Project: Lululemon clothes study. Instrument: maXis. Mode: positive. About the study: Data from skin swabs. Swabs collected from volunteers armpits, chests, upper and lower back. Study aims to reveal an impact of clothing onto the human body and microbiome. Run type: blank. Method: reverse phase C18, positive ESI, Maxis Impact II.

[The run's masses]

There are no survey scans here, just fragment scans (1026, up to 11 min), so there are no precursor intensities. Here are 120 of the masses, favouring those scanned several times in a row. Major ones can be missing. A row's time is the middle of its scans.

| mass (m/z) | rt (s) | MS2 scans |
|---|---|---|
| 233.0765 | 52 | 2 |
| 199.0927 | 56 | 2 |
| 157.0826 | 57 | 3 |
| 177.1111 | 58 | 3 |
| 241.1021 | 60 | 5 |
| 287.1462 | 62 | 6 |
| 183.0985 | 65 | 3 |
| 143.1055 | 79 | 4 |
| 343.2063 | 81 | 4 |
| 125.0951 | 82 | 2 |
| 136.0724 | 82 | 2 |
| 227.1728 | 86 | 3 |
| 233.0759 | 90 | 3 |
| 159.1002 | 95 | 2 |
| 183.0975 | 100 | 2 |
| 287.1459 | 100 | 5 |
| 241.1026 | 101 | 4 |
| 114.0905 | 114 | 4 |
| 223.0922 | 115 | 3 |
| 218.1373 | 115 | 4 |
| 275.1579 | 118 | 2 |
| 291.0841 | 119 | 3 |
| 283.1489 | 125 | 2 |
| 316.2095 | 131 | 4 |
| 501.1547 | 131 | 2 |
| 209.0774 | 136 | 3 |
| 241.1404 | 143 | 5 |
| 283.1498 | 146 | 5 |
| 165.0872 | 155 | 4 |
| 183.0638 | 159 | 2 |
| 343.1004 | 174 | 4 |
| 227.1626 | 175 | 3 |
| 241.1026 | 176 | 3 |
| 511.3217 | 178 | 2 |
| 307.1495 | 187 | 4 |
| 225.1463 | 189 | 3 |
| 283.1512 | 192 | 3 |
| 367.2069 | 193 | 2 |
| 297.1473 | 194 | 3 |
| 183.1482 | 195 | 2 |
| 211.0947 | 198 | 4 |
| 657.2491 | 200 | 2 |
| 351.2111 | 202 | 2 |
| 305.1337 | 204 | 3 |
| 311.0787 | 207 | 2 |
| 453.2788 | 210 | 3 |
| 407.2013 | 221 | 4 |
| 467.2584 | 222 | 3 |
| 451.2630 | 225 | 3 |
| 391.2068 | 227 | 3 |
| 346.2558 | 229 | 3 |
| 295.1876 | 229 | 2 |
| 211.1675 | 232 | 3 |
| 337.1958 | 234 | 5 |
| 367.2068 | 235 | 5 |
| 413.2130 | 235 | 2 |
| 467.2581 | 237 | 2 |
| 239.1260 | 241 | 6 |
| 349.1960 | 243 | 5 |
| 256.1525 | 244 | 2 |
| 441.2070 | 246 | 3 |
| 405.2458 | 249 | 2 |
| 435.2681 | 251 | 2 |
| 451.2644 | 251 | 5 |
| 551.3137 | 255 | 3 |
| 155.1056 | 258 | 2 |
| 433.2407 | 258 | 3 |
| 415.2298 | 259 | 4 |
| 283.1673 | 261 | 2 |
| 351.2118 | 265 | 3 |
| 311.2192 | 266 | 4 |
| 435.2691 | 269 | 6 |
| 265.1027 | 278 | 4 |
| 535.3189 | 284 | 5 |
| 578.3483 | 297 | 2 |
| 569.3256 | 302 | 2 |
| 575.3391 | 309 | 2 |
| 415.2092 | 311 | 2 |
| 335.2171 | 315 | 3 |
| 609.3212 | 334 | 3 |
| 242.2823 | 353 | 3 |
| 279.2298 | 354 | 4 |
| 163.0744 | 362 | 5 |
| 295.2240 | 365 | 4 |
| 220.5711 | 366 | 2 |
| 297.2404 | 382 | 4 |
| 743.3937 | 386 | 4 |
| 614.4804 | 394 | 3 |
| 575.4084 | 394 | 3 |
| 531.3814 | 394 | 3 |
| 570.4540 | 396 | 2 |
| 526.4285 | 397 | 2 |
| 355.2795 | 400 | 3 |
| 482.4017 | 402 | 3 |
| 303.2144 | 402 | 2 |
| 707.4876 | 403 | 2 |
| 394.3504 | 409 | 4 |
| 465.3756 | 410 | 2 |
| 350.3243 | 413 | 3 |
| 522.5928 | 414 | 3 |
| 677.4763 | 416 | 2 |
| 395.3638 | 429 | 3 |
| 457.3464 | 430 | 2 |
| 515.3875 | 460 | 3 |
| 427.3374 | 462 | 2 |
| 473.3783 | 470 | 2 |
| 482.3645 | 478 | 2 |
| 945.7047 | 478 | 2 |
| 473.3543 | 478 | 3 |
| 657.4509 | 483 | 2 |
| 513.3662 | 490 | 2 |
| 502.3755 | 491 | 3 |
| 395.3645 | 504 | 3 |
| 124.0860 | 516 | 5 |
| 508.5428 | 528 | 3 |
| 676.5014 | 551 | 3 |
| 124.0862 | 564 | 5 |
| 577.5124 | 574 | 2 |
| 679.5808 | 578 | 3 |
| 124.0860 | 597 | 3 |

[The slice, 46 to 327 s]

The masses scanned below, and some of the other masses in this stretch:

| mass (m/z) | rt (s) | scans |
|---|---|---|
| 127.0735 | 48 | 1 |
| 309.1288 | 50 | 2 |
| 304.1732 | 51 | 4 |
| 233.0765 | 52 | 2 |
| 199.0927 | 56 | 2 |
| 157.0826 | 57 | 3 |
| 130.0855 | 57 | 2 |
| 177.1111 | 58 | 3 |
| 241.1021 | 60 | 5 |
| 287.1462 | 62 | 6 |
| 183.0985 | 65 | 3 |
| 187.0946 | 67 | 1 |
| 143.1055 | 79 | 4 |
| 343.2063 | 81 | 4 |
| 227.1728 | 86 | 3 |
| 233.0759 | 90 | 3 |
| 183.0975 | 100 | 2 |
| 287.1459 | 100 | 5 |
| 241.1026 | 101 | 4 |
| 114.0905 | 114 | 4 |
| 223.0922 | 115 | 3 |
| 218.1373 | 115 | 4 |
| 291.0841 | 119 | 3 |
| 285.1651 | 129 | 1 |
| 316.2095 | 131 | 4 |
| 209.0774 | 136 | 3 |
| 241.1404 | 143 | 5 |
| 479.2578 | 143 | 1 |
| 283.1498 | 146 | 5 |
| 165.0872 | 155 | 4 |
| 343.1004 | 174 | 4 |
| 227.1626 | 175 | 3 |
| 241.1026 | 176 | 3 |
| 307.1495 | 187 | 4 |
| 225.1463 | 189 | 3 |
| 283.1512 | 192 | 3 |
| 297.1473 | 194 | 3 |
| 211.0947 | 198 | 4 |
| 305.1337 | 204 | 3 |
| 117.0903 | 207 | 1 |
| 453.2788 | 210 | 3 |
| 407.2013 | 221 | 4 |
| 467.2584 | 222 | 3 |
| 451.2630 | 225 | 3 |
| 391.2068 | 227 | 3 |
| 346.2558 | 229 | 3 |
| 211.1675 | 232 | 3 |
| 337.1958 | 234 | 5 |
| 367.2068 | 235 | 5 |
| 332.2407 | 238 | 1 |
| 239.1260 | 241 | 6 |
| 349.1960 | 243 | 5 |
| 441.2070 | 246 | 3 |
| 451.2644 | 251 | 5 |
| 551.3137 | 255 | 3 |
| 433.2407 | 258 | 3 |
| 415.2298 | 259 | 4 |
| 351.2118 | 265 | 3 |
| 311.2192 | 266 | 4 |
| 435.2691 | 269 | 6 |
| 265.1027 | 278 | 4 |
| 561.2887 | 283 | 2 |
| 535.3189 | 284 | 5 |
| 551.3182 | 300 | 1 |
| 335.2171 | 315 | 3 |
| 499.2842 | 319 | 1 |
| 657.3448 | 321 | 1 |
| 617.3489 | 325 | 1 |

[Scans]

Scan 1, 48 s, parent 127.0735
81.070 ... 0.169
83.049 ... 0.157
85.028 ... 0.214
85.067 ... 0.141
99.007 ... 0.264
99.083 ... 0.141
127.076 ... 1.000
Likely formula C7H10O2 ([M+H]+, ion C7H11O2+).

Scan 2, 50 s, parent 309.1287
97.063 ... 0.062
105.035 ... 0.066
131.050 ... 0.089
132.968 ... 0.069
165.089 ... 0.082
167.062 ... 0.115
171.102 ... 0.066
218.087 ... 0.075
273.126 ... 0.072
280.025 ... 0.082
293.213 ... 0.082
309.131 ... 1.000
Tentative composition C14H22NaO6+. This ion alone may not settle the call.

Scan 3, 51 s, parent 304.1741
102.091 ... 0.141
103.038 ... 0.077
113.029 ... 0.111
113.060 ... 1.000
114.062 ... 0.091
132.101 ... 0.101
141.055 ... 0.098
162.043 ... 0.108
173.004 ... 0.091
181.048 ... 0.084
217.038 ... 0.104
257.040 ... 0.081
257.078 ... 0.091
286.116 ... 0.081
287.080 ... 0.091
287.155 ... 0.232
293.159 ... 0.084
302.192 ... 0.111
Likely formula C14H22O6 ([M+NH4]+, ion C14H26NO6+). A better scan would help confirm this.
Fragment ions:
m/z 103.038 C4H7O3+
m/z 113.060 C6H9O2+
m/z 141.055 C7H9O3+
Structure candidates for C14H22O6 [M+NH4]+, most likely first:
C=C(C)C(=O)OCCOCCOCCOC(=O)C(=C)C, p=0.40
CC=CC(=O)OCCOCCOCCOC(=O)C=CC, p=0.03
not listed, p=0.57

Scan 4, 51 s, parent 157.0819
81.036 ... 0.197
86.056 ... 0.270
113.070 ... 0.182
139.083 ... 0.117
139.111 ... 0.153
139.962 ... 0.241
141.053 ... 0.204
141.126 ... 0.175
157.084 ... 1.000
Tentative composition C6H14NaO3+. A better scan would help confirm this.

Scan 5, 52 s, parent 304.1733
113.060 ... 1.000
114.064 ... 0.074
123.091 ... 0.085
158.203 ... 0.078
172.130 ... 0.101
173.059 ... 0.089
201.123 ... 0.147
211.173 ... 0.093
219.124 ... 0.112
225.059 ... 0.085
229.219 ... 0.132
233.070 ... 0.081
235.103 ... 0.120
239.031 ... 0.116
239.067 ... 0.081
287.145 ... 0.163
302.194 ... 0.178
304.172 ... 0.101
Tentative composition C14H26NO6+. A better scan would help confirm this.
Fragment ions:
m/z 113.060 C6H9O2+
m/z 173.059 C11H9O2+
m/z 219.124 C10H19O5+ (C4H7NO lost)
Structure candidates for C14H22O6 [M+NH4]+, most likely first:
C=C(C)C(=O)OCCOCCOCCOC(=O)C(=C)C, p=0.31
CC=CC(=O)OCCOCCOCCOC(=O)C=CC, p=0.03
not listed, p=0.66

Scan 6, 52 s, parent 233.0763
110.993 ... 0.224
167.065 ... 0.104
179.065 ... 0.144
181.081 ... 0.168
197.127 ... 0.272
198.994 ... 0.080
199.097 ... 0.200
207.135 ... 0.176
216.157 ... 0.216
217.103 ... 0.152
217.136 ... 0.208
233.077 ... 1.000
Tentative composition C11H14NaO4+. This ion alone may not settle the call. Some main peaks are unassigned, so the spectrum may be mixed.

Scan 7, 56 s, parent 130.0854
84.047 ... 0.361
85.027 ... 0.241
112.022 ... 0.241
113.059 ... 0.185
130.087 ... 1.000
Tentative composition C6H12NO2+.

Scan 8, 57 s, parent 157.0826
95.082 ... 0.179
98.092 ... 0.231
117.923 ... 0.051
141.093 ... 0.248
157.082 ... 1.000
Tentative composition C6H14NaO3+. A better scan would help confirm this.

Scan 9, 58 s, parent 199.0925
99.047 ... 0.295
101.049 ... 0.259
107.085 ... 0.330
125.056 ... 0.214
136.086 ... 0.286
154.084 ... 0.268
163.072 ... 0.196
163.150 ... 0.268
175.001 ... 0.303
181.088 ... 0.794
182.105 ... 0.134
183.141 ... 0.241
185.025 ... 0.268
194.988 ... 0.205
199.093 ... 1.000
Tentative composition C8H16NaO4+. This ion alone may not settle the call. Some main peaks are unassigned, so the spectrum may be mixed.

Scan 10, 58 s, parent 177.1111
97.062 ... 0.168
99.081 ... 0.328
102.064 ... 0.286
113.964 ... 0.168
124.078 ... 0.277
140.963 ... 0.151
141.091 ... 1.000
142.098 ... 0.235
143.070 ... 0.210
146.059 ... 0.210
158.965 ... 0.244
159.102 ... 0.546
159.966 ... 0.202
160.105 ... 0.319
Tentative composition C8H17O4+.
Fragment ions:
m/z 99.081 C6H11O+ (C2H6O3 lost)
m/z 141.091 C8H13O2+ (2 H2O lost)
m/z 143.070 C7H11O3+
m/z 159.102 C8H15O3+ (H2O lost)
Structure candidates for C8H16O4 [M+H]+, most likely first:
2,3,5,6-tetramethyl-1,4-dioxane-2,5-diol, CC1OC(C)(O)C(C)OC1(C)O, p=0.09
Coruscol A, CCCC1OCC(O)C(CO)O1, p=0.05
not listed, p=0.86

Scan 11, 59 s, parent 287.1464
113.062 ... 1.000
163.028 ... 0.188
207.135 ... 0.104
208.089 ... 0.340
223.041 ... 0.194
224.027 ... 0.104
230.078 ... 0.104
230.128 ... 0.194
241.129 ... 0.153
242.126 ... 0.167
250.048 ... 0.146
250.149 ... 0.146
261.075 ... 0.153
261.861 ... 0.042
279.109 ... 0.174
Losses from the precursor: CH3NO to 242.126. By mass alone: 113.062 C6H9O2+.

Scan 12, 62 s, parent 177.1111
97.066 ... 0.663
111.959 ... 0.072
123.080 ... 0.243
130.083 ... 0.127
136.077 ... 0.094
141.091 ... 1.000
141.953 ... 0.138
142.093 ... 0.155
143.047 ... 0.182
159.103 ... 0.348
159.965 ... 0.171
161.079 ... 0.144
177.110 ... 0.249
Likely formula C8H16O4 ([M+H]+, ion C8H17O4+). A better scan would help confirm this.
Fragment ions:
m/z 97.066 C6H9O+
m/z 123.080 C8H11O+ (3 H2O lost)
m/z 141.091 C8H13O2+ (2 H2O lost)
m/z 159.103 C8H15O3+ (H2O lost)

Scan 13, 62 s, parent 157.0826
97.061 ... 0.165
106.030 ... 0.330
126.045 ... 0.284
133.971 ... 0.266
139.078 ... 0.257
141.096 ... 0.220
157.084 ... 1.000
Tentative composition C6H14NaO3+. A better scan would help confirm this.

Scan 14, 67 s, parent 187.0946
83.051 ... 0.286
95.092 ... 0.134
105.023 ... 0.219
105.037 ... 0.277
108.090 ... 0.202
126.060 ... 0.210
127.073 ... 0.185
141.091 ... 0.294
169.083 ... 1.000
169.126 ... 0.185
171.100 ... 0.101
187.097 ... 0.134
Losses from the precursor: H2O to 169.083, C2H4O2 to 127.073.

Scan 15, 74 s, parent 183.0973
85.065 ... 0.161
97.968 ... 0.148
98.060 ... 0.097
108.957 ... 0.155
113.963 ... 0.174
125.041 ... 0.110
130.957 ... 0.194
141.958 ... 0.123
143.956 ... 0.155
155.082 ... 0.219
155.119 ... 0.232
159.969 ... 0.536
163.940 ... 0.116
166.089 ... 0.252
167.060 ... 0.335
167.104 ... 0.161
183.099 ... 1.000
Reads as inorganic or metal-containing ion. A better scan would help confirm this.

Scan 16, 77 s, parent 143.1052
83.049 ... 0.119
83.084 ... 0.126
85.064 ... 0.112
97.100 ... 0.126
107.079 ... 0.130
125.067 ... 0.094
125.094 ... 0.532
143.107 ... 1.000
Tentative composition C8H15O2+. A better scan would help confirm this.
Fragment ions:
m/z 83.049 C5H7O+ (C3H8O lost)
m/z 83.084 C6H11+ (C2H4O2 lost)
m/z 85.064 C5H9O+ (C3H6O lost)
m/z 97.100 C7H13+ (CH2O2 lost)
m/z 125.094 C8H13O+ (H2O lost)
m/z 143.107 C8H15O2+ precursor
Structure candidates for C8H14O2 [M+H]+, most likely first:
CCCC1CCCC(=O)O1, p=0.18
gamma-Octanolactone, CCCCC1CCC(=O)O1, p=0.07
not listed, p=0.75

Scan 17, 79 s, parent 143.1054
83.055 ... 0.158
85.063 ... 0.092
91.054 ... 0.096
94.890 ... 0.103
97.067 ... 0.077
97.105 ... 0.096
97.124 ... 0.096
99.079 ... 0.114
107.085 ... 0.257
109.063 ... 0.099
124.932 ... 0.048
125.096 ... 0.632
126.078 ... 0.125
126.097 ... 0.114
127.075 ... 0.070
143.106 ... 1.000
Likely formula C8H14O2 ([M+H]+, ion C8H15O2+).
Fragment ions:
m/z 85.063 C5H9O+ (C3H6O lost)
m/z 91.054 C7H7+
m/z 99.079 C6H11O+ (C2H4O lost)
m/z 107.085 C8H11+ (2 H2O lost)
m/z 109.063 C7H9O+
m/z 125.096 C8H13O+ (H2O lost)
m/z 127.075 C7H11O2+ (CH4 lost)
m/z 143.106 C8H15O2+ precursor
Structure candidates for C8H14O2 [M+H]+, most likely first:
CCCC1CCCC(=O)O1, p=0.28
6,7-dimethyloxepan-2-one, CC1CCCC(=O)OC1C, p=0.06
4-butyloxolan-2-one, CCCCC1COC(=O)C1, p=0.05
not listed, p=0.61

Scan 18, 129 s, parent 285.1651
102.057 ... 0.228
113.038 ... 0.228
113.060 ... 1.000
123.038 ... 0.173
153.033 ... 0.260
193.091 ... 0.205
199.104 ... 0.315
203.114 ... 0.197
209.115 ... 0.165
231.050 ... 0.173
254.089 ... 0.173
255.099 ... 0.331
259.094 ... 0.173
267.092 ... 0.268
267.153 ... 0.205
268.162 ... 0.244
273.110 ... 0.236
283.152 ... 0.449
Losses from the precursor: H2O to 267.153. By mass alone: 102.057 C4H8NO2+.

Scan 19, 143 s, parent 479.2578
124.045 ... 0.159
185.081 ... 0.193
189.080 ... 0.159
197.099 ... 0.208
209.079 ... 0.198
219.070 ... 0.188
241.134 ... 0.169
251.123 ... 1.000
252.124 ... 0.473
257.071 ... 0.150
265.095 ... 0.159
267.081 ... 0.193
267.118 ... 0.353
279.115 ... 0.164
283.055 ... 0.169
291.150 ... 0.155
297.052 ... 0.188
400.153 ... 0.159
Formula candidates: C25H39N2O5S+ 0.09.

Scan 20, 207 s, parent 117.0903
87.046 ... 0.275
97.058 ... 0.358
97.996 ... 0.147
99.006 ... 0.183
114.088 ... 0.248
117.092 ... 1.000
Tentative composition C6H13O2+.

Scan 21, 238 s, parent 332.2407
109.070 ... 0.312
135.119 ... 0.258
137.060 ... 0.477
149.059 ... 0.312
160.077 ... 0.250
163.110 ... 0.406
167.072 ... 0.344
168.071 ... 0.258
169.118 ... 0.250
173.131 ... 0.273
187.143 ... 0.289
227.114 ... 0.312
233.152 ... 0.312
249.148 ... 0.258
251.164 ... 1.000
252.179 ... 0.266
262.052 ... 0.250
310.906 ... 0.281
Formula candidates: C17H34NO5+ 0.18.

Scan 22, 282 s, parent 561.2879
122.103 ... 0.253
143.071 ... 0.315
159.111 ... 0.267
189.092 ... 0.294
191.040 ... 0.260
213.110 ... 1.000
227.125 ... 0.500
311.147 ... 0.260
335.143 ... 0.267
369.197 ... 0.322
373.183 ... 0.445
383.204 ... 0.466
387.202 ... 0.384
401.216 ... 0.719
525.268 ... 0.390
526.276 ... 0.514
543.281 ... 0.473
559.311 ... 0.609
Losses from the precursor: H2O to 543.281, 2 H2O to 525.268.

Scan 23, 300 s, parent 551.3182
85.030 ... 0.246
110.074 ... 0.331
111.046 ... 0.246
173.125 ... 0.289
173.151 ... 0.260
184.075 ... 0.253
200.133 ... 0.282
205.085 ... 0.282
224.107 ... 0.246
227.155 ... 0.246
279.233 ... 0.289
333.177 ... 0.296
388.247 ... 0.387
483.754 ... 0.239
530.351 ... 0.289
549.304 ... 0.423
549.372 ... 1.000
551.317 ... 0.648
By mass alone: 111.046 C6H7O2+, 85.030 C4H5O2+.

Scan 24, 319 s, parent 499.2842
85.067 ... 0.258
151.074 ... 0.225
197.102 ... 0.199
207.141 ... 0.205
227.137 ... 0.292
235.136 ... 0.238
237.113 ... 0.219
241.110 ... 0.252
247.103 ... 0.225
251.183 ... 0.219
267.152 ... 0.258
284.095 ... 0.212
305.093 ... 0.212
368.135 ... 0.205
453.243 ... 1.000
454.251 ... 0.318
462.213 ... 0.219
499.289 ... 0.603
Losses from the precursor: C2H6O to 453.243.

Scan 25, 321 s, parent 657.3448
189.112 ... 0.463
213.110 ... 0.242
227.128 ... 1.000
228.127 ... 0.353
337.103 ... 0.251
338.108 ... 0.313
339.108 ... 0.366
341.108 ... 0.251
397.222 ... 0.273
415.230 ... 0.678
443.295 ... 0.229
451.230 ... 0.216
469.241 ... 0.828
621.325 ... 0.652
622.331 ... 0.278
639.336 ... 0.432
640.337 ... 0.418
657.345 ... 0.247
Formula candidates: C28H53N2O15+ 0.12. Losses from the precursor: H2O to 639.336, 2 H2O to 621.325.

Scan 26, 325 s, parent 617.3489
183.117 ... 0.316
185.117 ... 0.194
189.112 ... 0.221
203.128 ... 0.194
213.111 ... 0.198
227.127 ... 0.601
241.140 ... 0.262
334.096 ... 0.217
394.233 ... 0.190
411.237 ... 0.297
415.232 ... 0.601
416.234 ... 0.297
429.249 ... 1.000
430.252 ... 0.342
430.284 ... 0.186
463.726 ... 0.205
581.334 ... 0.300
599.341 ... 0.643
Tentative composition C31H53O12+.
Fragment ions:
m/z 183.117 C14H15+
m/z 185.117 C10H17O3+
m/z 189.112 C9H17O4+
m/z 203.128 C10H19O4+
m/z 213.111 C11H17O4+
m/z 227.127 C12H19O4+
m/z 411.237 C22H35O7+
m/z 415.232 C21H35O8+
m/z 429.249 C22H37O8+
m/z 581.334 C31H49O10+ (2 H2O lost)
m/z 599.341 C31H51O11+ (H2O lost)

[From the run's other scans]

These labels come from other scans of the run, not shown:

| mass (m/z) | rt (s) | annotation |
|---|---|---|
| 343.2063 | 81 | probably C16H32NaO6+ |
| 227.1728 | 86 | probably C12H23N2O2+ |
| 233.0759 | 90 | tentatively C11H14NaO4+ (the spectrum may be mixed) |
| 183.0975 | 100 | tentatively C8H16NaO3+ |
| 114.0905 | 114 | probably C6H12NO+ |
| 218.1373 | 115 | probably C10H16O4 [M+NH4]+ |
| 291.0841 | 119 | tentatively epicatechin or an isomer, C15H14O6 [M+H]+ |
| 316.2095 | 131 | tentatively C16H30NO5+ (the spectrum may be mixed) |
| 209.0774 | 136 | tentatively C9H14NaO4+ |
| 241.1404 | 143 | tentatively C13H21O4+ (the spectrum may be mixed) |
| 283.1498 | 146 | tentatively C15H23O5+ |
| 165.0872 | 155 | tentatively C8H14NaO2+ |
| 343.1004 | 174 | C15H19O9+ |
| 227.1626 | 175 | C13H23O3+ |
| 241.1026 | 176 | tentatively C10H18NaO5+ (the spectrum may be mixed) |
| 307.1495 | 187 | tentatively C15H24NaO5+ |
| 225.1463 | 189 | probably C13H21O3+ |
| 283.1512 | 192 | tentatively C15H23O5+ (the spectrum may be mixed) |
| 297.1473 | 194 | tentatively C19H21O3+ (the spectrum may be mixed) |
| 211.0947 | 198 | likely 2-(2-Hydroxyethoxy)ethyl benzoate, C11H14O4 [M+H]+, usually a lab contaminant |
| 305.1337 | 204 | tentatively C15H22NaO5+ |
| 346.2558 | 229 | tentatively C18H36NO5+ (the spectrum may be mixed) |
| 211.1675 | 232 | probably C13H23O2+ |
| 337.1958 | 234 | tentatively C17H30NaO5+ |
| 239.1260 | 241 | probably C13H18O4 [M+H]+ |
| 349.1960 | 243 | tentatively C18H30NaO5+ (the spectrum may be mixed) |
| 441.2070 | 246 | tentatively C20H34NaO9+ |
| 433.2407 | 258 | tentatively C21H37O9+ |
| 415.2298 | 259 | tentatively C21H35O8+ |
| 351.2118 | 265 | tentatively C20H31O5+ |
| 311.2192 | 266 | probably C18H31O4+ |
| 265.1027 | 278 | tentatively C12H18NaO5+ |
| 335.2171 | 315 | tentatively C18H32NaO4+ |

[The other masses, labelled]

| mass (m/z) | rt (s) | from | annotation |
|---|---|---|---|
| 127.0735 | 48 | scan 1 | probably C7H10O2 [M+H]+ |
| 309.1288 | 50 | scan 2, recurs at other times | tentatively C14H22NaO6+ (perhaps background, or a peak's tail) |
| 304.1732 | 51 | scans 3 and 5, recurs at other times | probably C14H22O6 [M+NH4]+ (perhaps background, or a peak's tail) |
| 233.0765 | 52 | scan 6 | tentatively C11H14NaO4+ (the spectrum may be mixed) |
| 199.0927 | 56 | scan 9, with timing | probably [M+Na]+ of the molecule that gives 177.1111 (C8H16O4) |
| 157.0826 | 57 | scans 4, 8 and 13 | tentatively C6H14NaO3+ |
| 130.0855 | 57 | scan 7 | tentatively C6H12NO2+ |
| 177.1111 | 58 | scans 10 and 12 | probably C8H16O4 [M+H]+ |
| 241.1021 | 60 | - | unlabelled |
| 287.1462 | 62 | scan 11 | unlabelled |
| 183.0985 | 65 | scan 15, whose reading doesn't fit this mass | unlabelled |
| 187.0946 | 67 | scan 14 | unlabelled |
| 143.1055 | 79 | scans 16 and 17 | probably C8H14O2 [M+H]+ |
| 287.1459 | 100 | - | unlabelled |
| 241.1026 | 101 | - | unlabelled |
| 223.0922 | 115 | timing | probably [M+Na]+ of the molecule that gives 218.1373 (C10H16O4) |
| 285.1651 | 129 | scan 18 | unlabelled |
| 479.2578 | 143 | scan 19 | unlabelled |
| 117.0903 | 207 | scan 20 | tentatively C6H13O2+ |
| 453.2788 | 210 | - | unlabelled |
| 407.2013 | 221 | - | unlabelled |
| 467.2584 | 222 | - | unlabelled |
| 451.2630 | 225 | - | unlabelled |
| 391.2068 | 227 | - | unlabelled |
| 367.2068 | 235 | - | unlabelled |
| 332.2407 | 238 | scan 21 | unlabelled |
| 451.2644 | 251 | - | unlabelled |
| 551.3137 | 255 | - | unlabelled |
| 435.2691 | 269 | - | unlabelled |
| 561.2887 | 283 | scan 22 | unlabelled |
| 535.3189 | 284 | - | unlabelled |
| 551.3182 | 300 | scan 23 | unlabelled |
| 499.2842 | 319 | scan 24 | unlabelled |
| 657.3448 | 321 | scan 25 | unlabelled |
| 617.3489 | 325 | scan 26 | tentatively C31H53O12+ |

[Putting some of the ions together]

- At 58 s, 2 masses probably come from one molecule, C8H16O4: 177.1111 [M+H]+ and 199.0927 [M+Na]+.
- At 115 s, 2 masses probably come from one molecule, C10H16O4: 218.1373 [M+NH4]+ and 223.0922 [M+Na]+.